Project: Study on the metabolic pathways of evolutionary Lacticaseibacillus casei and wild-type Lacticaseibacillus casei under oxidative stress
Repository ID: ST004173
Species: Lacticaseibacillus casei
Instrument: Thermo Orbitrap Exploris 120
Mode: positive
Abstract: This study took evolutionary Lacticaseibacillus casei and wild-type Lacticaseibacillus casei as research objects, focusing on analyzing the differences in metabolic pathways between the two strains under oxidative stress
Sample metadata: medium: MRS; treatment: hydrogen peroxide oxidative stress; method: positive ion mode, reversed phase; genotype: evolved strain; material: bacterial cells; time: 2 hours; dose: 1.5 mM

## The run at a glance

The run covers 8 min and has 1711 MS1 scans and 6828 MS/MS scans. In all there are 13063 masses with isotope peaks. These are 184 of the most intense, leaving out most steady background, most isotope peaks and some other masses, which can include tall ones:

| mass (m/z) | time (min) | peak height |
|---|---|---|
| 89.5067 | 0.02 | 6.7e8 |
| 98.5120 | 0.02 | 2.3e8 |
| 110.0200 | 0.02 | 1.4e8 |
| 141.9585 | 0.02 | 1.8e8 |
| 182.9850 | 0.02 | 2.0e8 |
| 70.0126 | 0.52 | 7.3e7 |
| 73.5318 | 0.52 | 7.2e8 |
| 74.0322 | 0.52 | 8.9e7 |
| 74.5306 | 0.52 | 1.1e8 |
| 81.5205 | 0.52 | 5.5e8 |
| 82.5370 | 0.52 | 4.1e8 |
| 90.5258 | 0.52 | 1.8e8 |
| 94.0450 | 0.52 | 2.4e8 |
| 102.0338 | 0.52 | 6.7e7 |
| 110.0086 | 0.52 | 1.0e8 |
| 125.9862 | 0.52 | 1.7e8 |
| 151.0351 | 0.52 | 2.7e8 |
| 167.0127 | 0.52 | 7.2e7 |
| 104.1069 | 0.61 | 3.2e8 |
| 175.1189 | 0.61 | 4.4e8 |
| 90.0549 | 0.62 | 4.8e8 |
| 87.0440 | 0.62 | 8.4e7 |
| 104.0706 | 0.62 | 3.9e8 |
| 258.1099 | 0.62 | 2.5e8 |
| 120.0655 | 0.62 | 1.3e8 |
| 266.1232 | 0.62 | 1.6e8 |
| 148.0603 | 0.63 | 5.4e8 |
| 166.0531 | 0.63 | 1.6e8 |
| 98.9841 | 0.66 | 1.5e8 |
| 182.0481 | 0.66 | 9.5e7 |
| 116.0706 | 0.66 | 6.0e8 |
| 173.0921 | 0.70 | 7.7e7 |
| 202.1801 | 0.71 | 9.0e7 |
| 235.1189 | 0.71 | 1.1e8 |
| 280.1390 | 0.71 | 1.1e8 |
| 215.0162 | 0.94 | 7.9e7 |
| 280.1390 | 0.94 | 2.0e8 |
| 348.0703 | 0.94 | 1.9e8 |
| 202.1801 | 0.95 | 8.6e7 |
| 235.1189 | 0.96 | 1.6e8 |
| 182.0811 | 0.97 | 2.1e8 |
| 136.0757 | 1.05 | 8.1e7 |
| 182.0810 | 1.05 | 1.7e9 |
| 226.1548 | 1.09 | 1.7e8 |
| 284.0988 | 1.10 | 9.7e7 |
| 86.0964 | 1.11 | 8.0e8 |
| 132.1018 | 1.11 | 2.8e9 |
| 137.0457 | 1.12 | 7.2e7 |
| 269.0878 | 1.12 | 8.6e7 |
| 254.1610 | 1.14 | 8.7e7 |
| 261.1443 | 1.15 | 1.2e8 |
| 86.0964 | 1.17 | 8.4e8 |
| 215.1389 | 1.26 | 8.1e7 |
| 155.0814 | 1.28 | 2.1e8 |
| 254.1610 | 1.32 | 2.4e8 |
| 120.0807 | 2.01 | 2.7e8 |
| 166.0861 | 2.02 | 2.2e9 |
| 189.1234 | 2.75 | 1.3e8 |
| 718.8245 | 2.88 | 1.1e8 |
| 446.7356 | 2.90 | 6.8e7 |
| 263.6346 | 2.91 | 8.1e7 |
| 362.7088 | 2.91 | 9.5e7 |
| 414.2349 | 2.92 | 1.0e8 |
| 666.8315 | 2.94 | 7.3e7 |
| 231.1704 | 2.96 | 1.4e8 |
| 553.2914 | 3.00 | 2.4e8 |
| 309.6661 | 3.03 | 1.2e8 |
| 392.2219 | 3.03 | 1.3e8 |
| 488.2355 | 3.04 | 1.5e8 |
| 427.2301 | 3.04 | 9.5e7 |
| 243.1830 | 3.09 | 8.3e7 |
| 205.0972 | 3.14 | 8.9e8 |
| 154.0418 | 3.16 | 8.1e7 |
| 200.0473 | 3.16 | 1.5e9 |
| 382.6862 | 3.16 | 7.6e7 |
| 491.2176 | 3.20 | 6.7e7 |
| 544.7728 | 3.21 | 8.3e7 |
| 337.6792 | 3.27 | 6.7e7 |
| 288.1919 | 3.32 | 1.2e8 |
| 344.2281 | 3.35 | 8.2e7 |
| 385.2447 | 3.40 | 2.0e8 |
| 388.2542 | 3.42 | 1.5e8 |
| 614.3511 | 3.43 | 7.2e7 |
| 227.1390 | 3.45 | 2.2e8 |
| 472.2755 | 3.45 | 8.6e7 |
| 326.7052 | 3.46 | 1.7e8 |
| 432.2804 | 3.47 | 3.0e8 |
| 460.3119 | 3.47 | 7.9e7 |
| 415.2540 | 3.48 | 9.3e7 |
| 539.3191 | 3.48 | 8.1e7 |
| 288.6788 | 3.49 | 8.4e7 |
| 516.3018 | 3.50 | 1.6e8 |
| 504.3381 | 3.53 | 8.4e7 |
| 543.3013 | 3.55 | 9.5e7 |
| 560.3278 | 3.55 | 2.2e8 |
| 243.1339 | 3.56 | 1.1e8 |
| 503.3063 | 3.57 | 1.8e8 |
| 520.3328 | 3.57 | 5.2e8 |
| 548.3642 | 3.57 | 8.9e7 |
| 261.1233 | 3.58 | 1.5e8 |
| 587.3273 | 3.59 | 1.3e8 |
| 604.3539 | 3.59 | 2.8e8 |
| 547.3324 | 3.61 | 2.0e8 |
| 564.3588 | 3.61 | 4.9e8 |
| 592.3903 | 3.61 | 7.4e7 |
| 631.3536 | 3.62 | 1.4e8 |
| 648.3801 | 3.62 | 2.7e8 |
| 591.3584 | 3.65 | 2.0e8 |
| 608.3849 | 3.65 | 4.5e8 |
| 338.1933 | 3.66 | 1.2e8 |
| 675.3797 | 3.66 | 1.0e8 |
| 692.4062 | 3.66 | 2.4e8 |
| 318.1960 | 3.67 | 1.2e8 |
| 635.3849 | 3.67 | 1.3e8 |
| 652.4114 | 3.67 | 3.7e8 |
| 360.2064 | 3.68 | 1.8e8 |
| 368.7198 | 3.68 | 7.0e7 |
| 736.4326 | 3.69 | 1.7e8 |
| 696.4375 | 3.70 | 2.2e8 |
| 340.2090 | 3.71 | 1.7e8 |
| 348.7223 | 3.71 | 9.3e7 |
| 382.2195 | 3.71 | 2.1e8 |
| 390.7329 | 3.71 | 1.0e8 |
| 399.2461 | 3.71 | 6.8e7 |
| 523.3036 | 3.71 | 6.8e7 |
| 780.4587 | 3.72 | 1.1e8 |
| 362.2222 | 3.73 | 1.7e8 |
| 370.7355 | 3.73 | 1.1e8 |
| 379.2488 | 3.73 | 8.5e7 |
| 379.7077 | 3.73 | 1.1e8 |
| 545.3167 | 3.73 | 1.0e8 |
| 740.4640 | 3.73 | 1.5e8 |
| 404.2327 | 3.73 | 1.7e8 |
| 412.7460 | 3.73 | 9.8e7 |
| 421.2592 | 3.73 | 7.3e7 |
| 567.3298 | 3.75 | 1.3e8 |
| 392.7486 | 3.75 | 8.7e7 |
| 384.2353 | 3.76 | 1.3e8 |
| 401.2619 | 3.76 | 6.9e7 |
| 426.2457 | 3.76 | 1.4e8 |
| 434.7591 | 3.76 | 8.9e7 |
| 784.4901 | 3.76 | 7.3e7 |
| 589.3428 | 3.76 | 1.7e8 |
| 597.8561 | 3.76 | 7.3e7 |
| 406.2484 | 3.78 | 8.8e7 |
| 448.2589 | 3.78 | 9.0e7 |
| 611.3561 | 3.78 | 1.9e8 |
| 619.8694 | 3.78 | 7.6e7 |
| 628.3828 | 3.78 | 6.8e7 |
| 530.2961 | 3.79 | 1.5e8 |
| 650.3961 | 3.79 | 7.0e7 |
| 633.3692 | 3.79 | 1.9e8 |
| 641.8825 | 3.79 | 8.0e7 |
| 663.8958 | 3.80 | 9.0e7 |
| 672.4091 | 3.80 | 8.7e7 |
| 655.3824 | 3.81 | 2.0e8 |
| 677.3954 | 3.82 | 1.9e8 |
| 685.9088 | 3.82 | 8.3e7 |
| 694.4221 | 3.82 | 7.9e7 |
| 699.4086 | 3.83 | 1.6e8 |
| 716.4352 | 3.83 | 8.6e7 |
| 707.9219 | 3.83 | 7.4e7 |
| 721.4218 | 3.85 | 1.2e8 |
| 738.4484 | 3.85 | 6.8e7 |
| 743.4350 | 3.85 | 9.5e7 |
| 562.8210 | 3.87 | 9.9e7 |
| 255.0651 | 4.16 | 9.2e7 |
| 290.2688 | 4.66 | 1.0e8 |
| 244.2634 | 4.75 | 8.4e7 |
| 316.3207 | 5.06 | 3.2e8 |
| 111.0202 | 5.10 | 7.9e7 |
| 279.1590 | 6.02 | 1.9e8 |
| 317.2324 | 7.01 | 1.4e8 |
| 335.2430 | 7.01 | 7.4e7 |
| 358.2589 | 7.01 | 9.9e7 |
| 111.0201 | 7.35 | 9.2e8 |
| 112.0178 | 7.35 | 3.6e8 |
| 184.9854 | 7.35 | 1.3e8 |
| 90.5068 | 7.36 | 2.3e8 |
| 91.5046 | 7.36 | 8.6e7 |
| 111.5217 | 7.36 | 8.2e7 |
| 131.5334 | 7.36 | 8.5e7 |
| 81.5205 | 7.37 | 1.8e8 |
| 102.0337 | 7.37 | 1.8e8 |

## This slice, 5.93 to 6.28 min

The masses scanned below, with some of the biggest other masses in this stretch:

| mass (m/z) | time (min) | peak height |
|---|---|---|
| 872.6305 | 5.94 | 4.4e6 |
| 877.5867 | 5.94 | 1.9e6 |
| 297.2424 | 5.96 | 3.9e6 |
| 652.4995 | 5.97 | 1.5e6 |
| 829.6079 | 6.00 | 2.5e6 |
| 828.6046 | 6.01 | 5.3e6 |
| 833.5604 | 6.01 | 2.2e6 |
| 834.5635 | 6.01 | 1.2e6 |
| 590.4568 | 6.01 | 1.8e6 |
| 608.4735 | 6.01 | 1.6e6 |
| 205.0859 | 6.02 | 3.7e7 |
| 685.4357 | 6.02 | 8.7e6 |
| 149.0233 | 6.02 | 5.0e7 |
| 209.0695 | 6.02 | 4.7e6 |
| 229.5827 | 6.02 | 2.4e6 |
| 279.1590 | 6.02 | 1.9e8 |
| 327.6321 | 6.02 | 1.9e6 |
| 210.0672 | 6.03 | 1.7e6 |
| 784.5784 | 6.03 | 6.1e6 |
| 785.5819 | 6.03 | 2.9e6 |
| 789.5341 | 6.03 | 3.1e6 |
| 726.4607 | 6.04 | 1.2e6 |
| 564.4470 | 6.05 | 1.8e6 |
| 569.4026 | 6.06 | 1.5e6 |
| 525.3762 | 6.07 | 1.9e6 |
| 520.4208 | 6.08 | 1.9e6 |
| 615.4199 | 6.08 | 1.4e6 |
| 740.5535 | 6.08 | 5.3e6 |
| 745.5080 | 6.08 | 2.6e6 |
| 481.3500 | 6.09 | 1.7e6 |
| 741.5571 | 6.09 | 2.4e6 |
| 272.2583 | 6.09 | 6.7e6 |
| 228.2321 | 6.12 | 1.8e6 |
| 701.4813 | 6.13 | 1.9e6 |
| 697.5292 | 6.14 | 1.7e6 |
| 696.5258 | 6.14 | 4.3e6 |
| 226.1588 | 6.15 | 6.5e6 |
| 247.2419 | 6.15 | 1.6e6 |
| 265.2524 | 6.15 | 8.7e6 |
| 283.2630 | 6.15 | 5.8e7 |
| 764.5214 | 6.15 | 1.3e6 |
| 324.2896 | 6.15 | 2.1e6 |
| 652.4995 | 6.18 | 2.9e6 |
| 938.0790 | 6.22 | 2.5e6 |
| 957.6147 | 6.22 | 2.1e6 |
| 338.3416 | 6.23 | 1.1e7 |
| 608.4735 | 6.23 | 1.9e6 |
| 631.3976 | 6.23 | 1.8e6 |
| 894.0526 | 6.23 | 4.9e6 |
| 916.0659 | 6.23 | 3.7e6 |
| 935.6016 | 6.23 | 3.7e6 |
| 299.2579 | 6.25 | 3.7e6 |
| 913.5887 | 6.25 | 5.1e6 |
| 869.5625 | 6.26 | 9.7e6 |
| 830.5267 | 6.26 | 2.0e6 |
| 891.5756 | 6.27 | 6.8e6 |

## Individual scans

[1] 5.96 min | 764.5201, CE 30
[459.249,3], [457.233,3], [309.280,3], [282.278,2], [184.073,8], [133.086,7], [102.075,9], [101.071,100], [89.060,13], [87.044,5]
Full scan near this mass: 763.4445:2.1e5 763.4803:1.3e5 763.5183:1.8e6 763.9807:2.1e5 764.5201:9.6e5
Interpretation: Low-mass fragments fit 133.086 C6H13O3+, 101.071 C4H9N2O+, 89.060 C4H9O2+. Formula: undetermined. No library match.

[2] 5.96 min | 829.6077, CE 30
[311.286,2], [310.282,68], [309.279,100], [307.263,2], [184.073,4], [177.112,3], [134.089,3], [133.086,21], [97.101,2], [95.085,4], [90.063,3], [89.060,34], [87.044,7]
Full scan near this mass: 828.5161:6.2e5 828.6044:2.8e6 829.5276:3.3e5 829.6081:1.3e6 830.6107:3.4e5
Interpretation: Tentatively CCCCCCCCC=CCCCCCCCC(=O)OCCOCCOCCOCCOCCOCCOCCOCCOCCOCCOCCOCCO or a related isomer (C42H82O14, [M+NH4]+). The selected precursor is its M+1 isotope peak. Confidence 0.63.

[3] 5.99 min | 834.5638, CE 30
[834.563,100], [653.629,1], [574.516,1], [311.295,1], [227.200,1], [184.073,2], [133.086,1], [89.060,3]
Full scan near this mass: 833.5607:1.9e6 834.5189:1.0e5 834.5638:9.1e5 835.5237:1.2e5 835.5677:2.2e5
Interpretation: Low-mass fragments fit 133.086 C6H13O3+, 89.060 C4H9O2+. Often a marker: 133.086 (polyethylene glycol unit), 89.060 (polyethylene glycol unit); isomers are possible. Formula: undetermined. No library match.

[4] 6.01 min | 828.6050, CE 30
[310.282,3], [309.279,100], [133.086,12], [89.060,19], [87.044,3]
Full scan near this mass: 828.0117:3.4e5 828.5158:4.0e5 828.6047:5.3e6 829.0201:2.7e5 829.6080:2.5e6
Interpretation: Tentatively CCCCCCCCC=CCCCCCCCC(=O)OCCOCCOCCOCCOCCOCCOCCOCCOCCOCCOCCOCCO or a related isomer (C42H82O14, [M+NH4]+). Confidence 0.68.
Peak assignments: 309.279: C20H37O2+; 133.086: C6H13O3+; 89.060: C4H9O2+

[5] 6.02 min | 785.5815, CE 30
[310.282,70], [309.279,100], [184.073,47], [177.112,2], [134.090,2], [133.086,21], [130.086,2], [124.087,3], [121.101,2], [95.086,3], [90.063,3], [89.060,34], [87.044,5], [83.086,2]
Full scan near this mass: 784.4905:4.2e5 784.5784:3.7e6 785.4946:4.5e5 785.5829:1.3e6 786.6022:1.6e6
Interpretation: Low-mass fragments fit 133.086 C6H13O3+, 89.060 C4H9O2+, 87.044 C4H7O2+. Often a marker: 133.086 (polyethylene glycol unit), 89.060 (polyethylene glycol unit); isomers are possible. Formula: undetermined. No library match.

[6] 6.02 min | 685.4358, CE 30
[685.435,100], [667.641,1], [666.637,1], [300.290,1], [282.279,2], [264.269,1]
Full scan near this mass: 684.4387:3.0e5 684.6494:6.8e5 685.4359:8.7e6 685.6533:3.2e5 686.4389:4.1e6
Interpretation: Composition C42H63NaO4P+; not identified further. This ion alone may not settle the call.

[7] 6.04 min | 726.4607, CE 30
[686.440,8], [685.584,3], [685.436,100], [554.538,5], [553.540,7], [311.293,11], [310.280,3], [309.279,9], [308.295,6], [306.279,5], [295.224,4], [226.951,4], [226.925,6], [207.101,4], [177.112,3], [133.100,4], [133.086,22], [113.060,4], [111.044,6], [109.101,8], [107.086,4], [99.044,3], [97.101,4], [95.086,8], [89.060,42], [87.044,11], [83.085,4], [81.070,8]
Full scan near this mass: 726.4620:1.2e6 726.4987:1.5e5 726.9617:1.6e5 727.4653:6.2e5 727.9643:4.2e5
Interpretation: Low-mass fragments fit 133.086 C6H13O3+, 111.044 C6H7O2+, 109.101 C8H13+, 95.086 C7H11+, 89.060 C4H9O2+, 87.044 C4H7O2+, 81.070 C6H9+. Often a marker: 133.086 (polyethylene glycol unit), 89.060 (polyethylene glycol unit); isomers are possible. Formula: undetermined. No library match.

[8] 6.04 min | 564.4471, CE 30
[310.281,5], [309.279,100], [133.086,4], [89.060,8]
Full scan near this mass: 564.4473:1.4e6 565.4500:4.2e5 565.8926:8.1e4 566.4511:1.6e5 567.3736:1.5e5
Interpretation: Likely CCCCCCCCC=CCCCCCCCC(=O)OCCOCCOCCOCCOCCOCCO or a close isomer (C30H58O8, [M+NH4]+). Confidence 0.72. Likely class: Fatty Acyls.
Peak assignments: 309.279: C20H37O2+

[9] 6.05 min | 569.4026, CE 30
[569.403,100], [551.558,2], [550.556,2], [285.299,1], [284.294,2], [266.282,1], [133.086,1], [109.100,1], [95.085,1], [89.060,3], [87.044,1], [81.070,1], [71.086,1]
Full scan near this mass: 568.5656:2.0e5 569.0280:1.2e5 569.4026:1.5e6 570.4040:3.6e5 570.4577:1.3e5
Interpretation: Comes out with scan 8, and together they fit one molecule, C30H58O8, as [M+NH4]+ there and [M+Na]+ here. Tentatively CCCCCCCCC=CCCCCCCCC(=O)OCCOCCOCCOCCOCCOCCO or a related isomer (C30H58O8, [M+Na]+). Confidence 0.64. Likely class: Fatty Acyls. This ion alone may not settle the call.
Peak assignments: 569.403: precursor; 109.100: C8H13+; 95.085: C7H11+; 87.044: C4H7O2+; 81.070: C6H9+; 71.086: C5H11+

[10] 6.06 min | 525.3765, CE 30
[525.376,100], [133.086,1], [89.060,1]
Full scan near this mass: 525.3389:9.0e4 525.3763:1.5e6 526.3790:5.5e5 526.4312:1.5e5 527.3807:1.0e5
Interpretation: Likely formula C28H54O7 ([M+Na]+, ion C28H54NaO7+). This ion alone may not settle the call. Confidence 0.81.

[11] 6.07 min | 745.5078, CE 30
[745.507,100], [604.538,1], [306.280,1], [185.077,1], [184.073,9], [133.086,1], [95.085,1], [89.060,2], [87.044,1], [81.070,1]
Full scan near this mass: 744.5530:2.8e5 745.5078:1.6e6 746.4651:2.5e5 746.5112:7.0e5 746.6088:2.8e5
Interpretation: Low-mass fragments fit 133.086 C6H13O3+, 95.085 C7H11+, 89.060 C4H9O2+, 87.044 C4H7O2+, 81.070 C6H9+. Often a marker: 89.060 (polyethylene glycol unit); isomers are possible. Formula: undetermined. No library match.

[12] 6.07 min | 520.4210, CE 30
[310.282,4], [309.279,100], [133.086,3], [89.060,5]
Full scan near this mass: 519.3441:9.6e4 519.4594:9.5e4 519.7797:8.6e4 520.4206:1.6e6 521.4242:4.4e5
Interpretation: Elutes with scan 10, and together they fit one molecule, C28H54O7, as [M+Na]+ there and [M+NH4]+ here. So this ion is probably C28H58NO7+.

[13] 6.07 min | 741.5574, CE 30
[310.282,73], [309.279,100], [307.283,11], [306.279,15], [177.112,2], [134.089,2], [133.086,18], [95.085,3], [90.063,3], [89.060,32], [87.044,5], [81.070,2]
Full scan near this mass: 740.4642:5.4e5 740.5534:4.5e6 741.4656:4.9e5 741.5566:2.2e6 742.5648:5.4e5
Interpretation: Likely formula C38H74O12 ([M+NH4]+, ion C38H78NO12+). The selected precursor is its M+1 isotope peak. Confidence 0.90.

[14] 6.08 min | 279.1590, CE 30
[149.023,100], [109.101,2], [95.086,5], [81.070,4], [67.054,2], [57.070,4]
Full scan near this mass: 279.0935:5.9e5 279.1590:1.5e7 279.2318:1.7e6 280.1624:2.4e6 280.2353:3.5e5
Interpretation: Tentatively Dibutyl phthalate, CCCCOC(=O)c1ccccc1C(=O)OCCCC or a related isomer (C16H22O4, [M+H]+). Confidence 0.67. Likely class: Benzene and substituted derivatives.
Peak assignments: 149.023: C8H5O3+; 95.086: C7H11+; 81.070: C6H9+

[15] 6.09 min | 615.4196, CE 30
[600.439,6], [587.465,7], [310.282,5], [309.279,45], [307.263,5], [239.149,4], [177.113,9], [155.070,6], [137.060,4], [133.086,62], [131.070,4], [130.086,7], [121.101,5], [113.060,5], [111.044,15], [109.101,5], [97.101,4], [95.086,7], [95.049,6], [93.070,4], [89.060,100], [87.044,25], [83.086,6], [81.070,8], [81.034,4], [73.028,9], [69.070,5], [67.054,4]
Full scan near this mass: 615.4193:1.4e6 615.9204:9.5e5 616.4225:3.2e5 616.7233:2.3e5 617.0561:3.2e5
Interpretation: Low-mass fragments fit 155.070 C8H11O3+, 133.086 C6H13O3+, 130.086 C6H12NO2+, 121.101 C9H13+, 113.060 C6H9O2+, 111.044 C6H7O2+, 95.086 C7H11+, 95.049 C6H7O+, 89.060 C4H9O2+, 87.044 C4H7O2+, 83.086 C6H11+, 81.070 C6H9+, 73.028 C3H5O2+, 69.070 C5H9+. Often a marker: 133.086 (polyethylene glycol unit), 89.060 (polyethylene glycol unit); isomers are possible. Formula candidates: C32H59N2O9+, score 0.09. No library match. The spectrum may be mixed.

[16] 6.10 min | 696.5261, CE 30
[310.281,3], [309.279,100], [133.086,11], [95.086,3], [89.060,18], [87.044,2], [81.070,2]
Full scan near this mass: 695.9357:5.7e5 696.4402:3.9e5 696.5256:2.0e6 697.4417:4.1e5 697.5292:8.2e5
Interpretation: Tentatively CCCCCCCCC=CCCCCCCCC(=O)OCCOCCOCCOCCOCCOCCOCCOCCOCCO or a related isomer (C36H70O11, [M+NH4]+). Confidence 0.65. Likely class: Fatty Acyls.
Peak assignments: 309.279: C20H37O2+; 133.086: C6H13O3+; 89.060: C4H9O2+

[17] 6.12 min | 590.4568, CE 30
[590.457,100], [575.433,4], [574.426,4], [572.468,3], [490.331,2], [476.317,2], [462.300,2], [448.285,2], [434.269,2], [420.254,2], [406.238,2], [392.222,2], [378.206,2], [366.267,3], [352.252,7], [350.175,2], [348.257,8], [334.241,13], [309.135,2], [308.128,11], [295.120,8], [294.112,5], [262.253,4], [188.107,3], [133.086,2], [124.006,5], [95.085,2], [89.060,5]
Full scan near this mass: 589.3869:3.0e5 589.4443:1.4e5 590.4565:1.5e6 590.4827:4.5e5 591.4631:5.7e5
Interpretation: Low-mass fragments fit 133.086 C6H13O3+, 95.085 C7H11+, 89.060 C4H9O2+. Often a marker: 89.060 (polyethylene glycol unit); isomers are possible. Formula: undetermined. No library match.

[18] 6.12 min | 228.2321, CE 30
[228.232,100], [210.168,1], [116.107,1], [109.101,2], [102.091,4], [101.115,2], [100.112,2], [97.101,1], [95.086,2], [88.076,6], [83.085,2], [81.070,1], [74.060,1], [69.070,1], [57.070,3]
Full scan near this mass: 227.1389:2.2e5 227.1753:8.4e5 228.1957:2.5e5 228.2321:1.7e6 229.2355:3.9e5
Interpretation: Likely Tetradecanamide, CCCCCCCCCCCCCC(N)=O or a close isomer (C14H29NO, [M+H]+). Confidence 0.77. Likely class: Fatty Acyls.
Peak assignments: 228.232: precursor; 116.107: C6H14NO+; 109.101: C8H13+; 102.091: C5H12NO+; 100.112: C6H14N+; 97.101: C7H13+; 95.086: C7H11+; 88.076: C4H10NO+; 83.085: C6H11+; 81.070: C6H9+; 74.060: C3H8NO+; 69.070: C5H9+; 57.070: C4H9+

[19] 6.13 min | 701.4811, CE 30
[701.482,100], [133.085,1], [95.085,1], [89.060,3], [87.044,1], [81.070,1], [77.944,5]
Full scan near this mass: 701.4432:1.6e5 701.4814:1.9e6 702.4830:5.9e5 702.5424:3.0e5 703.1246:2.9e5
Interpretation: Comes out with scan 16, and together they fit one molecule, C36H70O11, as [M+NH4]+ there and [M+Na]+ here. So this ion is probably C36H70NaO11+.
Peak assignments: 701.482: precursor; 133.085: C6H13O3+; 95.085: C7H11+; 89.060: C4H9O2+; 87.044: C4H7O2+; 81.070: C6H9+

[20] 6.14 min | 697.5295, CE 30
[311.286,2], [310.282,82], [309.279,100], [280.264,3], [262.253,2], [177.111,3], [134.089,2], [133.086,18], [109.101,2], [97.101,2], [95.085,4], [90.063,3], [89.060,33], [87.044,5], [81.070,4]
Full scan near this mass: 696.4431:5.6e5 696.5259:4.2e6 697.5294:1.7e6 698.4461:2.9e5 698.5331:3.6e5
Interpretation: Tentatively CCCCCCCCC=CCCCCCCCC(=O)OCCOCCOCCOCCOCCOCCOCCOCCOCCO or a related isomer (C36H70O11, [M+NH4]+). Confidence 0.59. Likely class: Fatty Acyls. The selected precursor is its M+1 isotope peak.

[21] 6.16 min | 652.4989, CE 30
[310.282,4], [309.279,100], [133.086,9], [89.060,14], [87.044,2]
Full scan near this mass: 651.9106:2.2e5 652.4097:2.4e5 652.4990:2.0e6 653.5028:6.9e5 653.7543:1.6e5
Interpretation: Tentatively CCCCCCCCC=CCCCCCCCC(=O)OCCOCCOCCOCCOCCOCCOCCOCCO or a related isomer (C34H66O10, [M+NH4]+). Confidence 0.59. Likely class: Fatty Acyls.
Peak assignments: 309.279: C20H37O2+

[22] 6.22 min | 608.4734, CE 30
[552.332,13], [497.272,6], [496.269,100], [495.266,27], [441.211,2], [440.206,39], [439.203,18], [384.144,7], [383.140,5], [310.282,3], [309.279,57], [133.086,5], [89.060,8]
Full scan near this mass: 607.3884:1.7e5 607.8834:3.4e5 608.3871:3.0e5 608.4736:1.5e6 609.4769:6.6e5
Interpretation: Likely formula C32H62O9 ([M+NH4]+, ion C32H66NO9+). Much of the strong signal is not assigned to this ion.

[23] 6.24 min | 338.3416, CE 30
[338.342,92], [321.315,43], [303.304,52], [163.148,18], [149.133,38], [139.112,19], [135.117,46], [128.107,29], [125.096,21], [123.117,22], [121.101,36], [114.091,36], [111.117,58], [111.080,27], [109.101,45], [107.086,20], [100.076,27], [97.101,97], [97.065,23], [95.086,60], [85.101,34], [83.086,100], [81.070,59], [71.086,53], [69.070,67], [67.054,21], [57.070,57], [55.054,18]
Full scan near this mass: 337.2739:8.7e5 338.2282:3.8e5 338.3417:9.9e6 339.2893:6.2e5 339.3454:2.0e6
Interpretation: Likely formula C22H43NO ([M+H]+, ion C22H44NO+). Confidence 0.96. Likely class: Fatty Acyls.
Peak assignments: 338.342: precursor; 321.315: C22H41O+; 303.304: C22H39+; 163.148: C12H19+; 149.133: C11H17+; 139.112: C9H15O+; 135.117: C10H15+; 128.107: C7H14NO+; 125.096: C8H13O+; 123.117: C9H15+; 121.101: C9H13+; 114.091: C6H12NO+; 111.117: C8H15+; 111.080: C7H11O+; 109.101: C8H13+; 107.086: C8H11+; 100.076: C5H10NO+; 97.101: C7H13+; 97.065: C6H9O+; 95.086: C7H11+; 85.101: C6H13+; 83.086: C6H11+; 81.070: C6H9+; 71.086: C5H11+; 69.070: C5H9+; 67.054: C5H7+; 57.070: C4H9+; 55.054: C4H7+

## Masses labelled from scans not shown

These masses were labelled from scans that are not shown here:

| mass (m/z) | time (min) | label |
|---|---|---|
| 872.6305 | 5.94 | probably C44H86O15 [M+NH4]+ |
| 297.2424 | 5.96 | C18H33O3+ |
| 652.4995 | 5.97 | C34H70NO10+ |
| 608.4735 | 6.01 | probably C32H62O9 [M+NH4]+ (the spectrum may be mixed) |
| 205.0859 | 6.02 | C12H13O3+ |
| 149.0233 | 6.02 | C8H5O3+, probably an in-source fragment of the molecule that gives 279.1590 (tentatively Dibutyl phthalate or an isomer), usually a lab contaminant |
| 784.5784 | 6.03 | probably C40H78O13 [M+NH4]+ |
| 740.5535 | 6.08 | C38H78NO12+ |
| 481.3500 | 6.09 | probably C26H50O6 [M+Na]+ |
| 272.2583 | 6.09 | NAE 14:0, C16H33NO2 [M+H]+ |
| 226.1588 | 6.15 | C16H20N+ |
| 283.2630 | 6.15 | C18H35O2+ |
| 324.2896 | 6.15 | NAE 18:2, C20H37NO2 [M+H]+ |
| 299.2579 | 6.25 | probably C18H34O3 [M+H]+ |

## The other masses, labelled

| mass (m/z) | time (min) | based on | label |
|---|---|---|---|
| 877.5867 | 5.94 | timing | probably [M+Na]+ of the molecule that gives 872.6305 (C44H86O15) |
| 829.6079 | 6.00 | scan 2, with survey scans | probably an isotope peak of 828.6046 |
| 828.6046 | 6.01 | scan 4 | tentatively CCCCCCCCC=CCCCCCCCC(=O)OCCOCCOCCOCCOCCOCCOCCOCCOCCOCCOCCOCCO or an isomer, C42H82O14 [M+NH4]+, usually a lab contaminant |
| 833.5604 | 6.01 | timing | probably [M+Na]+ of the molecule that gives 828.6046 (C42H82O14), usually a lab contaminant |
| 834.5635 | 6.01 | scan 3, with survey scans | probably an isotope peak of 833.5604 |
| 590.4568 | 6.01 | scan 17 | no label |
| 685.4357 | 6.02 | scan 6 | probably C42H63NaO4P+ |
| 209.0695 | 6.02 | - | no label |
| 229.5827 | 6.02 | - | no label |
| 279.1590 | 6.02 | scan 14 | tentatively Dibutyl phthalate or an isomer, C16H22O4 [M+H]+, usually a lab contaminant |
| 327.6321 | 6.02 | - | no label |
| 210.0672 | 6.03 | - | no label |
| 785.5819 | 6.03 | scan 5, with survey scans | probably an isotope peak of 784.5784 |
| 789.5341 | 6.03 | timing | probably [M+Na]+ of the molecule that gives 784.5784 (C40H78O13) |
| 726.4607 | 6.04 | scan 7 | no label |
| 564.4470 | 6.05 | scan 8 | likely CCCCCCCCC=CCCCCCCCC(=O)OCCOCCOCCOCCOCCOCCO or an isomer, C30H58O8 [M+NH4]+, usually a lab contaminant |
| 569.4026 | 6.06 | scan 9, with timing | probably [M+Na]+ of the molecule that gives 564.4470 (likely CCCCCCCCC=CCCCCCCCC(=O)OCCOCCOCCOCCOCCOCCO or an isomer), usually a lab contaminant |
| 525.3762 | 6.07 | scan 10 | probably C28H54O7 [M+Na]+ |
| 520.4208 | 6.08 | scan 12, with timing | probably [M+NH4]+ of the molecule that gives 525.3762 (C28H54O7) |
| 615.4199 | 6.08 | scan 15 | no label |
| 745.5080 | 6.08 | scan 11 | no label |
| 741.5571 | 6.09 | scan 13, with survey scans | probably an isotope peak of 740.5535 |
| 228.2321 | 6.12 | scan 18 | likely Tetradecanamide or an isomer, C14H29NO [M+H]+, usually a lab contaminant |
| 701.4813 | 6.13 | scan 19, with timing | probably [M+Na]+ of the molecule that gives 696.5258 (C36H70O11), usually a lab contaminant |
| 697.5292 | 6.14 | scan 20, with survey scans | probably an isotope peak of 696.5258 |
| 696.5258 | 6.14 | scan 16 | tentatively CCCCCCCCC=CCCCCCCCC(=O)OCCOCCOCCOCCOCCOCCOCCOCCOCCO or an isomer, C36H70O11 [M+NH4]+, usually a lab contaminant |
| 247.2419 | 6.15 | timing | probably [M+H-2H2O]+ of the molecule that gives 283.2630 (C18H34O2) |
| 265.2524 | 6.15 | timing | probably [M+H-H2O]+ of the molecule that gives 283.2630 (C18H34O2) |
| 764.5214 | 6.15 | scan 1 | no label |
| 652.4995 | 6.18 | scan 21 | tentatively CCCCCCCCC=CCCCCCCCC(=O)OCCOCCOCCOCCOCCOCCOCCOCCO or an isomer, C34H66O10 [M+NH4]+, usually a lab contaminant |
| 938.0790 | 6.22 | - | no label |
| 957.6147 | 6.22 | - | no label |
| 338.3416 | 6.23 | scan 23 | probably C22H43NO [M+H]+ |
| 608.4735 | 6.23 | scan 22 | probably C32H62O9 [M+NH4]+ (the spectrum may be mixed) |
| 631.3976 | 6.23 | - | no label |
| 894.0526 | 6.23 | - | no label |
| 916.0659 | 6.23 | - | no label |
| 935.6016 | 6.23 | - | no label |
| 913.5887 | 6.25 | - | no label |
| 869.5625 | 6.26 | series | probably an ethoxylated polymer, one of a series 44.026 Da apart in neutral mass |
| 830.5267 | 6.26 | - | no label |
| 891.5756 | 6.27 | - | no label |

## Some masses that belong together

- At 5.94 min, 2 masses probably come from one molecule, C44H86O15: 872.6305 [M+NH4]+ and 877.5867 [M+Na]+.
- At 6.01 min, 2 masses probably come from one molecule, tentatively CCCCCCCCC=CCCCCCCCC(=O)OCCOCCOCCOCCOCCOCCOCCOCCOCCOCCOCCOCCO or an isomer (C42H82O14), usually a lab contaminant: 828.6046 [M+NH4]+ and 833.5604 [M+Na]+.
- At 6.02 min, 2 masses probably come from one molecule, tentatively Dibutyl phthalate or an isomer (C16H22O4), usually a lab contaminant: 279.1590 [M+H]+ and 149.0233 fragment.
- At 6.03 min, 2 masses probably come from one molecule, C40H78O13: 784.5784 [M+NH4]+ and 789.5341 [M+Na]+.
- At 6.05 min, 2 masses probably come from one molecule, likely CCCCCCCCC=CCCCCCCCC(=O)OCCOCCOCCOCCOCCOCCO or an isomer (C30H58O8), usually a lab contaminant: 564.4470 [M+NH4]+ and 569.4026 [M+Na]+.
- At 6.07 min, 2 masses probably come from one molecule, C28H54O7: 525.3762 [M+Na]+ and 520.4208 [M+NH4]+.
- At 6.14 min, 2 masses probably come from one molecule, tentatively CCCCCCCCC=CCCCCCCCC(=O)OCCOCCOCCOCCOCCOCCOCCOCCOCCO or an isomer (C36H70O11), usually a lab contaminant: 696.5258 [M+NH4]+ and 701.4813 [M+Na]+.
- At 6.15 min, 3 masses probably come from one molecule, C18H34O2: 283.2630 [M+H]+, 265.2524 [M+H-H2O]+ and 247.2419 [M+H-2H2O]+.